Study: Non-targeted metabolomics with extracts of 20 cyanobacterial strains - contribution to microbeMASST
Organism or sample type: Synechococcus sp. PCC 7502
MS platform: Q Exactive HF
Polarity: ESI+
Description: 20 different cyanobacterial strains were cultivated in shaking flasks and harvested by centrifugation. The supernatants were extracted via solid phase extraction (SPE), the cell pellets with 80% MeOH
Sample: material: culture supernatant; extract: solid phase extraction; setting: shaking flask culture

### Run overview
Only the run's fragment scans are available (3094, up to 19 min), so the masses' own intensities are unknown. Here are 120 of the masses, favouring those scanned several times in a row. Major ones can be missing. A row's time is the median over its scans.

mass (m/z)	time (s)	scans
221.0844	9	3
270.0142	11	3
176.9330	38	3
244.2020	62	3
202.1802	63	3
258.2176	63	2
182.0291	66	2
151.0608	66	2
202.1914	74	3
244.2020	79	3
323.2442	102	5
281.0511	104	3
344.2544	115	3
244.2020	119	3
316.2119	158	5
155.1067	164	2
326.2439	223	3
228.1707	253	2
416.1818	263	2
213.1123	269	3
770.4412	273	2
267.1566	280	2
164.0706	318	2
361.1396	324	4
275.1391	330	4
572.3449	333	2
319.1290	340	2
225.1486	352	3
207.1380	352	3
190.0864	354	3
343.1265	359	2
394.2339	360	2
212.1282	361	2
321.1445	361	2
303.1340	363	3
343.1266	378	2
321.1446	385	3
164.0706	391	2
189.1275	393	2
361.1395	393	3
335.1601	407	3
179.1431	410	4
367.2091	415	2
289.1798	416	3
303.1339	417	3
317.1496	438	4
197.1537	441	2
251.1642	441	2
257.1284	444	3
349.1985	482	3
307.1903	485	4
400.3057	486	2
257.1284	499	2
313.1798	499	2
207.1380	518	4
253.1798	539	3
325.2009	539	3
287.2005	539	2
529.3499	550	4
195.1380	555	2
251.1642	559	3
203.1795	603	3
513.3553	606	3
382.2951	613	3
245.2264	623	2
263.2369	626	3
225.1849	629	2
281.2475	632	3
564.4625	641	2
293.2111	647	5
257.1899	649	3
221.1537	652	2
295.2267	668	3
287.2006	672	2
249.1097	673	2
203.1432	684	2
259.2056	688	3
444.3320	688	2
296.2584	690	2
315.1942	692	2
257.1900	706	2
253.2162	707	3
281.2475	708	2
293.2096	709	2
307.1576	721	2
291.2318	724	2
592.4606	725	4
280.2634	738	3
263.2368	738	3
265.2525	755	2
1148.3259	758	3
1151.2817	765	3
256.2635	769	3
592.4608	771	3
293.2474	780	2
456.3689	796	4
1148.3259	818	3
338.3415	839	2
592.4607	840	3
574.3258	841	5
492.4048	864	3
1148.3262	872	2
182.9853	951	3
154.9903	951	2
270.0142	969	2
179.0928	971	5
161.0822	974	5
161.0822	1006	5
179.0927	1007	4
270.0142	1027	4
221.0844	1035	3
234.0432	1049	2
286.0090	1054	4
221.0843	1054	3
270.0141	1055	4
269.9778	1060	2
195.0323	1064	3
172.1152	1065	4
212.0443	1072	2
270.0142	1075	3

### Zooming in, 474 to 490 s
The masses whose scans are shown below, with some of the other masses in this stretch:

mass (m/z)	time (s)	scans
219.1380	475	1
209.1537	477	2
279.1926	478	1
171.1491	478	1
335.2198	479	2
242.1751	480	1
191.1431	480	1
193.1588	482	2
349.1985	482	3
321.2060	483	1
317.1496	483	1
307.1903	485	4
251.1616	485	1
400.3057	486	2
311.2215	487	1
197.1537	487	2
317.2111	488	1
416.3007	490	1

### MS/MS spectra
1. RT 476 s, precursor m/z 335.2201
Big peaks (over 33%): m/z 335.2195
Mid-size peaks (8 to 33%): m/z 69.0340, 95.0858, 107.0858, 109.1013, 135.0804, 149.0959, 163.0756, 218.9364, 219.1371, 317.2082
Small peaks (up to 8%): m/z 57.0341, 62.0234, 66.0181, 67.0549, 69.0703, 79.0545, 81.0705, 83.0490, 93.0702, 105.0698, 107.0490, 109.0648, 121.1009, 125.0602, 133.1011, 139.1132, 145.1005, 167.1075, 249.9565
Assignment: Low-mass fragments fit 167.1075 C10H15O2+, 133.1011 C10H13+, 125.0602 C7H9O2+, 109.1013 C8H13+, 109.0648 C7H9O+, 107.0858 C8H11+, 107.0490 C7H7O+, 105.0698 C8H9+, 95.0858 C7H11+, 93.0702 C7H9+, 83.0490 C5H7O+, 81.0705 C6H9+, 79.0545 C6H7+, 69.0703 C5H9+, 69.0340 C4H5O+, 67.0549 C5H7+, 57.0341 C3H5O+.

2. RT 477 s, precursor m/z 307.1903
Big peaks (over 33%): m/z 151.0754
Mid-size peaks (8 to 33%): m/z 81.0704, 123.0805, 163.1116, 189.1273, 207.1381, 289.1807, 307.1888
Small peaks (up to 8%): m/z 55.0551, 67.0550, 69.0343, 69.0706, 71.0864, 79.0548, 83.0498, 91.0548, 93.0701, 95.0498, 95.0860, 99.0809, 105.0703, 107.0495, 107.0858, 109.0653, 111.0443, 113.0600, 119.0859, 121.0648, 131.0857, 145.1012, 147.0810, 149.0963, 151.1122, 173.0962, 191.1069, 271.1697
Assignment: Ion formula C18H27O4+; adduct and structure open. (p = 0.96).
Assigned peaks: m/z 55.0551 C4H7+ | m/z 67.0550 C5H7+ | m/z 69.0343 C4H5O+ | m/z 69.0706 C5H9+ | m/z 71.0864 C5H11+ | m/z 79.0548 C6H7+ | m/z 81.0704 C6H9+ | m/z 83.0498 C5H7O+ | m/z 91.0548 C7H7+ | m/z 93.0701 C7H9+ | m/z 95.0498 C6H7O+ | m/z 95.0860 C7H11+ | m/z 99.0809 C6H11O+ | m/z 105.0703 C8H9+ | m/z 107.0495 C7H7O+ | m/z 107.0858 C8H11+ | m/z 109.0653 C7H9O+ | m/z 111.0443 C6H7O2+ | m/z 113.0600 C6H9O2+ | m/z 119.0859 C9H11+ | m/z 121.0648 C8H9O+ | m/z 123.0805 C8H11O+ | m/z 131.0857 C10H11+ | m/z 145.1012 C11H13+ | m/z 147.0810 C10H11O+ | m/z 149.0963 C10H13O+ | m/z 151.0754 C9H11O2+ | m/z 151.1122 C10H15O+ | m/z 163.1116 C11H15O+ | m/z 173.0962 C12H13O+ | m/z 189.1273 C13H17O+ | m/z 191.1069 C12H15O2+ | m/z 207.1381 C13H19O2+ | m/z 271.1697 C18H23O2+ (loss of 2 H2O) | m/z 289.1807 C18H25O3+ (loss of H2O) | m/z 307.1888 precursor

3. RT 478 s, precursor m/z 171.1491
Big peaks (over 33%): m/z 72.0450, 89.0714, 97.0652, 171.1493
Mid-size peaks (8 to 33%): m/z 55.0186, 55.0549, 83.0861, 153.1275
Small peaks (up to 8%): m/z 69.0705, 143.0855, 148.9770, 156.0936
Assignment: Ion formula C9H19N2O+; adduct and structure open. (p = 1.00).
Assigned peaks: m/z 55.0186 C3H3O+ | m/z 55.0549 C4H7+ | m/z 72.0450 C3H6NO+ (loss of C6H13N) | m/z 83.0861 C6H11+ (loss of C3H8N2O) | m/z 89.0714 C3H9N2O+ (loss of C6H10) | m/z 97.0652 C6H9O+ (loss of C3H10N2) | m/z 171.1493 precursor

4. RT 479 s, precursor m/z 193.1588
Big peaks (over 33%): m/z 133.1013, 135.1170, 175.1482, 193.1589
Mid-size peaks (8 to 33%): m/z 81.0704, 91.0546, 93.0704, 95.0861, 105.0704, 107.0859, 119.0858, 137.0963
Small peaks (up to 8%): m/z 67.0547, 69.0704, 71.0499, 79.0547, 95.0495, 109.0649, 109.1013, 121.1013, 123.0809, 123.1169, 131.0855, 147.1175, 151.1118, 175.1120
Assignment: Ion C13H21O+, likely [M+H]+ of C13H20O; structure open. (p = 0.78).
Structure candidates for C13H20O [M+H]+, most likely first: Ionone, CC(=O)C=CC1C(C)=CCCC1(C)C 0.05 | 1-(3-methyl-6-prop-1-en-2-ylcyclohex-2-en-1-yl)propan-2-one, C=C(C)C1CCC(C)=CC1CC(C)=O 0.05 | pseudoionone, CC(=O)C=CC=C(C)CCC=C(C)C 0.04 | other 0.86
Assigned peaks: m/z 67.0547 C5H7+ | m/z 69.0704 C5H9+ | m/z 71.0499 C4H7O+ | m/z 81.0704 C6H9+ | m/z 91.0546 C7H7+ | m/z 93.0704 C7H9+ | m/z 95.0861 C7H11+ (loss of C6H10O) | m/z 105.0704 C8H9+ (loss of C5H12O) | m/z 107.0859 C8H11+ (loss of C5H10O) | m/z 109.0649 C7H9O+ (loss of C6H12) | m/z 109.1013 C8H13+ (loss of C5H8O) | m/z 119.0858 C9H11+ (loss of C4H10O) | m/z 121.1013 C9H13+ (loss of C4H8O) | m/z 123.0809 C8H11O+ (loss of C5H10) | m/z 123.1169 C9H15+ (loss of C4H6O) | m/z 133.1013 C10H13+ (loss of C3H8O) | m/z 135.1170 C10H15+ (loss of C3H6O) | m/z 137.0963 C9H13O+ (loss of C4H8) | m/z 147.1175 C11H15+ (loss of C2H6O) | m/z 175.1482 C13H19+ (loss of H2O) | m/z 193.1589 precursor

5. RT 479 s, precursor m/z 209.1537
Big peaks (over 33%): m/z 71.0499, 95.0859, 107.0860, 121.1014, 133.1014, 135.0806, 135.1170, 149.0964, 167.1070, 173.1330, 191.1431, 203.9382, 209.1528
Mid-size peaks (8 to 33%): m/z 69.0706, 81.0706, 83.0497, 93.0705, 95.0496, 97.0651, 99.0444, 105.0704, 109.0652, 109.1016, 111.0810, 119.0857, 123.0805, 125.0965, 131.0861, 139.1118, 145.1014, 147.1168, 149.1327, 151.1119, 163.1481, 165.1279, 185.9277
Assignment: Ion formula C13H21O2+; adduct and structure open. (p = 1.00).
Assigned peaks: m/z 69.0706 C5H9+ | m/z 71.0499 C4H7O+ | m/z 81.0706 C6H9+ | m/z 83.0497 C5H7O+ | m/z 93.0705 C7H9+ | m/z 95.0496 C6H7O+ | m/z 95.0859 C7H11+ | m/z 97.0651 C6H9O+ | m/z 99.0444 C5H7O2+ | m/z 105.0704 C8H9+ | m/z 107.0860 C8H11+ | m/z 109.0652 C7H9O+ | m/z 109.1016 C8H13+ | m/z 111.0810 C7H11O+ (loss of C6H10O) | m/z 119.0857 C9H11+ (loss of C4H10O2) | m/z 121.1014 C9H13+ (loss of C4H8O2) | m/z 123.0805 C8H11O+ (loss of C5H10O) | m/z 125.0965 C8H13O+ (loss of C5H8O) | m/z 131.0861 C10H11+ | m/z 133.1014 C10H13+ (loss of C3H8O2) | m/z 135.0806 C9H11O+ (loss of C4H10O) | m/z 135.1170 C10H15+ (loss of C3H6O2) | m/z 139.1118 C9H15O+ (loss of C4H6O) | m/z 145.1014 C11H13+ | m/z 147.1168 C11H15+ (loss of C2H6O2) | m/z 149.0964 C10H13O+ (loss of C3H8O) | m/z 149.1327 C11H17+ (loss of C2H4O2) | m/z 151.1119 C10H15O+ (loss of C3H6O) | m/z 163.1481 C12H19+ (loss of CH2O2) | m/z 165.1279 C11H17O+ (loss of C2H4O) | m/z 167.1070 C10H15O2+ (loss of C3H6) | m/z 173.1330 C13H17+ (loss of 2 H2O) | m/z 191.1431 C13H19O+ (loss of H2O) | m/z 209.1528 precursor

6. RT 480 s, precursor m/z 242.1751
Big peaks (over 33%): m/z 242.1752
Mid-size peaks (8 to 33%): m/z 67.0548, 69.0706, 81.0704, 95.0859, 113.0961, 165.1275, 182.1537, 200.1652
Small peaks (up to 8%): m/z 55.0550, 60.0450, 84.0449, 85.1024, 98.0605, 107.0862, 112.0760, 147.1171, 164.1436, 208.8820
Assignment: Ion formula C13H24NO3+; adduct and structure open. (p = 0.96).
Assigned peaks: m/z 55.0550 C4H7+ | m/z 60.0450 C2H6NO+ | m/z 67.0548 C5H7+ | m/z 69.0706 C5H9+ | m/z 81.0704 C6H9+ | m/z 84.0449 C4H6NO+ | m/z 85.1024 C6H13+ | m/z 95.0859 C7H11+ | m/z 98.0605 C5H8NO+ | m/z 107.0862 C8H11+ | m/z 112.0760 C6H10NO+ | m/z 113.0961 C7H13O+ | m/z 147.1171 C11H15+ | m/z 164.1436 C11H18N+ (loss of C2H6O3) | m/z 165.1275 C11H17O+ (loss of C2H7NO2) | m/z 182.1537 C11H20NO+ (loss of C2H4O2) | m/z 200.1652 C11H22NO2+ (loss of C2H2O) | m/z 242.1752 precursor

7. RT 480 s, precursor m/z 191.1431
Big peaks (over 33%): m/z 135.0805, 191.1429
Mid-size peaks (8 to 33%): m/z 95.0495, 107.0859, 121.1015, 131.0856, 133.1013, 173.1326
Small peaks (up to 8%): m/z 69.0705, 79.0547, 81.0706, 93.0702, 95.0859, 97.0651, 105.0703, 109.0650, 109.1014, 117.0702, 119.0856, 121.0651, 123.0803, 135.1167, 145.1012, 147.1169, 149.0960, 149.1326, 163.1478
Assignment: Ion formula C13H19O+; adduct and structure open. (p = 1.00).
Assigned peaks: m/z 69.0705 C5H9+ | m/z 81.0706 C6H9+ | m/z 93.0702 C7H9+ (loss of C6H10O) | m/z 95.0495 C6H7O+ (loss of C7H12) | m/z 95.0859 C7H11+ (loss of C6H8O) | m/z 105.0703 C8H9+ (loss of C5H10O) | m/z 107.0859 C8H11+ (loss of C5H8O) | m/z 109.0650 C7H9O+ (loss of C6H10) | m/z 109.1014 C8H13+ (loss of C5H6O) | m/z 117.0702 C9H9+ (loss of C4H10O) | m/z 121.0651 C8H9O+ (loss of C5H10) | m/z 121.1015 C9H13+ (loss of C4H6O) | m/z 131.0856 C10H11+ (loss of C3H8O) | m/z 133.1013 C10H13+ (loss of C3H6O) | m/z 135.0805 C9H11O+ (loss of C4H8) | m/z 145.1012 C11H13+ (loss of C2H6O) | m/z 147.1169 C11H15+ (loss of C2H4O) | m/z 149.0960 C10H13O+ (loss of C3H6) | m/z 149.1326 C11H17+ (loss of C2H2O) | m/z 173.1326 C13H17+ (loss of H2O) | m/z 191.1429 precursor

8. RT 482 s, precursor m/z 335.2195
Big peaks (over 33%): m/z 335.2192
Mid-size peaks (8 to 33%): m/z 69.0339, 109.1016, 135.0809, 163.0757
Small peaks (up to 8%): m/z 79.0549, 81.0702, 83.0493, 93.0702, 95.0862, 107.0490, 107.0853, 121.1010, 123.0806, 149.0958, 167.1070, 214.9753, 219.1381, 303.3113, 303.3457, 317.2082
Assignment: Ion formula C18H32NaO4+; adduct and structure open. Another ion of the same compound would help confirm this. (p = 0.91).
Assigned peaks: m/z 69.0339 C4H5O+ | m/z 79.0549 C6H7+ | m/z 81.0702 C6H9+ | m/z 83.0493 C5H7O+ | m/z 93.0702 C7H9+ | m/z 95.0862 C7H11+ | m/z 107.0490 C7H7O+ | m/z 107.0853 C8H11+ | m/z 109.1016 C8H13+ | m/z 121.1010 C9H13+ | m/z 123.0806 C8H11O+ | m/z 135.0809 C9H11O+ | m/z 149.0958 C10H13O+ | m/z 163.0757 C10H11O2+ | m/z 167.1070 C10H15O2+ | m/z 335.2192 precursor

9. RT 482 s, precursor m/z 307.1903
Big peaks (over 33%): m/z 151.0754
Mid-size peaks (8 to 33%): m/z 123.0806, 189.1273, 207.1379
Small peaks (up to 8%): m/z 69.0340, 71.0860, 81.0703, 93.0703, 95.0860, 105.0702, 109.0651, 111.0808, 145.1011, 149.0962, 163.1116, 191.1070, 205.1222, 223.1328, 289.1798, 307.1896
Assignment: Ion formula C18H27O4+; adduct and structure open. (p = 0.97).
Assigned peaks: m/z 69.0340 C4H5O+ | m/z 95.0860 C7H11+ | m/z 109.0651 C7H9O+ | m/z 123.0806 C8H11O+ | m/z 149.0962 C10H13O+ | m/z 151.0754 C9H11O2+ | m/z 189.1273 C13H17O+ | m/z 207.1379 C13H19O2+ | m/z 289.1798 C18H25O3+ (loss of H2O) | m/z 307.1896 precursor

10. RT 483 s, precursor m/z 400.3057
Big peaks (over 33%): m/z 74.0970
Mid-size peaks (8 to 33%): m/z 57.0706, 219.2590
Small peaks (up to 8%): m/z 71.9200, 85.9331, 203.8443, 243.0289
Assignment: Ion formula C22H42NO5+; adduct and structure open. (p = 0.92).
Assigned peaks: m/z 57.0706 C4H9+ | m/z 74.0970 C4H12N+

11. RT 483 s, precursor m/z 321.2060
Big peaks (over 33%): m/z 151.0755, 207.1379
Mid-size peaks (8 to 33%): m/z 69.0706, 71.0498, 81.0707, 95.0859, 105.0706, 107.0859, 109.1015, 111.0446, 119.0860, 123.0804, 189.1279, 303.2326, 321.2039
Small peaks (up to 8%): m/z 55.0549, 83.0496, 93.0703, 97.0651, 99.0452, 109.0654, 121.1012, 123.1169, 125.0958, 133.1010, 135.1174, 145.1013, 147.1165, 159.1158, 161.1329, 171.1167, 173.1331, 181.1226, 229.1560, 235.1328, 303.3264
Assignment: Ion formula C19H29O4+; adduct and structure open. (p = 1.00).
Assigned peaks: m/z 55.0549 C4H7+ | m/z 69.0706 C5H9+ | m/z 71.0498 C4H7O+ | m/z 81.0707 C6H9+ | m/z 83.0496 C5H7O+ | m/z 93.0703 C7H9+ | m/z 95.0859 C7H11+ | m/z 97.0651 C6H9O+ | m/z 99.0452 C5H7O2+ | m/z 105.0706 C8H9+ | m/z 107.0859 C8H11+ | m/z 109.0654 C7H9O+ | m/z 109.1015 C8H13+ | m/z 111.0446 C6H7O2+ | m/z 119.0860 C9H11+ | m/z 121.1012 C9H13+ | m/z 123.0804 C8H11O+ | m/z 123.1169 C9H15+ | m/z 133.1010 C10H13+ | m/z 135.1174 C10H15+ | m/z 145.1013 C11H13+ | m/z 147.1165 C11H15+ | m/z 151.0755 C9H11O2+ | m/z 161.1329 C12H17+ | m/z 171.1167 C13H15+ | m/z 173.1331 C13H17+ | m/z 181.1226 C11H17O2+ | m/z 189.1279 C13H17O+ | m/z 207.1379 C13H19O2+ | m/z 235.1328 C14H19O3+ (loss of C5H10O) | m/z 321.2039 precursor

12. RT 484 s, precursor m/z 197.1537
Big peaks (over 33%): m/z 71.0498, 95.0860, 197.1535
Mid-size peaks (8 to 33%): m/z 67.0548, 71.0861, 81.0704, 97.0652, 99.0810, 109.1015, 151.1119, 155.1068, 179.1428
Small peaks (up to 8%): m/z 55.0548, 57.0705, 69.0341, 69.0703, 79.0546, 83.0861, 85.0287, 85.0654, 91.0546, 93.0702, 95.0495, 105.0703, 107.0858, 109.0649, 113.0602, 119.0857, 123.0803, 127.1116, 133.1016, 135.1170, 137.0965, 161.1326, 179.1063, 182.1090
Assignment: Ion formula C12H21O2+; adduct and structure open. (p = 0.98).
Assigned peaks: m/z 55.0548 C4H7+ | m/z 57.0705 C4H9+ | m/z 67.0548 C5H7+ | m/z 69.0341 C4H5O+ | m/z 69.0703 C5H9+ | m/z 71.0498 C4H7O+ | m/z 71.0861 C5H11+ | m/z 79.0546 C6H7+ | m/z 81.0704 C6H9+ | m/z 83.0861 C6H11+ | m/z 85.0287 C4H5O2+ | m/z 85.0654 C5H9O+ | m/z 91.0546 C7H7+ | m/z 93.0702 C7H9+ | m/z 95.0495 C6H7O+ | m/z 95.0860 C7H11+ | m/z 97.0652 C6H9O+ | m/z 99.0810 C6H11O+ (loss of C6H10O) | m/z 105.0703 C8H9+ | m/z 107.0858 C8H11+ (loss of C4H10O2) | m/z 109.0649 C7H9O+ (loss of C5H12O) | m/z 109.1015 C8H13+ (loss of C4H8O2) | m/z 113.0602 C6H9O2+ (loss of C6H12) | m/z 119.0857 C9H11+ | m/z 123.0803 C8H11O+ (loss of C4H10O) | m/z 127.1116 C8H15O+ (loss of C4H6O) | m/z 133.1016 C10H13+ | m/z 135.1170 C10H15+ (loss of C2H6O2) | m/z 137.0965 C9H13O+ (loss of C3H8O) | m/z 151.1119 C10H15O+ (loss of C2H6O) | m/z 155.1068 C9H15O2+ (loss of C3H6) | m/z 161.1326 C12H17+ (loss of 2 H2O) | m/z 179.1428 C12H19O+ (loss of H2O) | m/z 197.1535 precursor

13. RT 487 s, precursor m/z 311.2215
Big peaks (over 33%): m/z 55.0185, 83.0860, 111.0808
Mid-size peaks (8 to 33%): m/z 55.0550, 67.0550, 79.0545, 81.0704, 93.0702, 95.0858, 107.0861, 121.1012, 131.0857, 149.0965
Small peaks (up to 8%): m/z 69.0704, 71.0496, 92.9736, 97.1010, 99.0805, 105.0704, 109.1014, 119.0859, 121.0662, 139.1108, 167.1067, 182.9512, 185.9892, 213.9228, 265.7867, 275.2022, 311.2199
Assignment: Ion formula C18H31O4+; adduct and structure open. (p = 0.99).
Assigned peaks: m/z 55.0185 C3H3O+ | m/z 55.0550 C4H7+ | m/z 67.0550 C5H7+ | m/z 69.0704 C5H9+ | m/z 71.0496 C4H7O+ | m/z 79.0545 C6H7+ | m/z 81.0704 C6H9+ | m/z 83.0860 C6H11+ | m/z 93.0702 C7H9+ | m/z 95.0858 C7H11+ | m/z 97.1010 C7H13+ | m/z 99.0805 C6H11O+ | m/z 105.0704 C8H9+ | m/z 107.0861 C8H11+ | m/z 109.1014 C8H13+ | m/z 111.0808 C7H11O+ | m/z 119.0859 C9H11+ | m/z 121.0662 C8H9O+ | m/z 121.1012 C9H13+ | m/z 131.0857 C10H11+ | m/z 149.0965 C10H13O+ | m/z 275.2022 C18H27O2+ (loss of 2 H2O) | m/z 311.2199 precursor

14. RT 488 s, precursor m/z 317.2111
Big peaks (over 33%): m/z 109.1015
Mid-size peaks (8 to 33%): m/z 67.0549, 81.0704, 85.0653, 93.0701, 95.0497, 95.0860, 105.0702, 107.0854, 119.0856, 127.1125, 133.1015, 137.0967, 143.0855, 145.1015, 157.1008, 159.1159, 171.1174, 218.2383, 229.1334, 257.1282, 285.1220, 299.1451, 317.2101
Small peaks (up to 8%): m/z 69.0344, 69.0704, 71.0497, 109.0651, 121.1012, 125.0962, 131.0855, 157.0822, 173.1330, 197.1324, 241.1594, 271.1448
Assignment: Ion C20H29O3+, likely [M+H]+ of C20H28O3; structure open. (p = 0.84).
Structure candidates for C20H28O3 [M+H]+, most likely first: CC(C=C=C1C(C)(C)CC(O)CC1(C)O)=CC=CC(C)=CC=O 0.21 | hydroxyretinoate, CC(C=CC1=C(C)C(O)CCC1(C)C)=CC=CC(C)=CC(=O)O 0.09 | 5,6-epoxyretinoate, CC(C=CC12OC1(C)CCCC2(C)C)=CC=CC(C)=CC(=O)O 0.09 | CC(C=CC=C(C)C=CC(=O)C1(C)CC(O)CC1(C)C)=CC=O 0.03 | CC(C=CC=C(C)C=CC12OC1(C)CC(O)CC2(C)C)=CC=O (in silico) 0.03 | other 0.55
Assigned peaks: m/z 67.0549 C5H7+ | m/z 69.0344 C4H5O+ | m/z 69.0704 C5H9+ | m/z 71.0497 C4H7O+ | m/z 81.0704 C6H9+ | m/z 85.0653 C5H9O+ | m/z 93.0701 C7H9+ | m/z 95.0497 C6H7O+ | m/z 95.0860 C7H11+ | m/z 105.0702 C8H9+ | m/z 107.0854 C8H11+ | m/z 109.0651 C7H9O+ | m/z 109.1015 C8H13+ | m/z 119.0856 C9H11+ | m/z 121.1012 C9H13+ | m/z 125.0962 C8H13O+ | m/z 127.1125 C8H15O+ | m/z 131.0855 C10H11+ | m/z 133.1015 C10H13+ | m/z 137.0967 C9H13O+ | m/z 143.0855 C11H11+ | m/z 145.1015 C11H13+ | m/z 157.1008 C12H13+ | m/z 171.1174 C13H15+ | m/z 173.1330 C13H17+ | m/z 197.1324 C15H17+ | m/z 241.1594 C17H21O+ (loss of C3H8O2) | m/z 317.2101 precursor

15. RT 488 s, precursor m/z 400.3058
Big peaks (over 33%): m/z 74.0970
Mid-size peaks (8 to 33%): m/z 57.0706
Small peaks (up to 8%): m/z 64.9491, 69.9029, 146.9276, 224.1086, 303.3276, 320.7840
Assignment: Tentative composition C22H42NO5+. (p = 0.75).
Assigned peaks: m/z 57.0706 C4H9+ | m/z 74.0970 C4H12N+

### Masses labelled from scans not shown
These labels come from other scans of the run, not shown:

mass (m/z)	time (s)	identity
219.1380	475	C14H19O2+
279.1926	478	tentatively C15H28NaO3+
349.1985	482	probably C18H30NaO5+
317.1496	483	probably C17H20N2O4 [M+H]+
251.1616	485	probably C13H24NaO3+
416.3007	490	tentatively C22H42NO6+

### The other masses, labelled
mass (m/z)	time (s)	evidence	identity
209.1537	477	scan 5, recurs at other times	C13H21O2+ (perhaps background, or a peak's tail)
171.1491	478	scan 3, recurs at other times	C9H19N2O+ (perhaps background, or a peak's tail)
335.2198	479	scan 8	probably C18H32NaO4+
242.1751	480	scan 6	C13H24NO3+
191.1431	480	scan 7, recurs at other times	C13H19O+ (perhaps background, or a peak's tail)
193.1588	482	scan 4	probably C13H20O [M+H]+
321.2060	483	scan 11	C19H29O4+
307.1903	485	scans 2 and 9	C18H27O4+
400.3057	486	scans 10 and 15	C22H42NO5+
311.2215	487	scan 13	C18H31O4+
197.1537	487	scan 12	C12H21O2+
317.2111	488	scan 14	probably C20H28O3 [M+H]+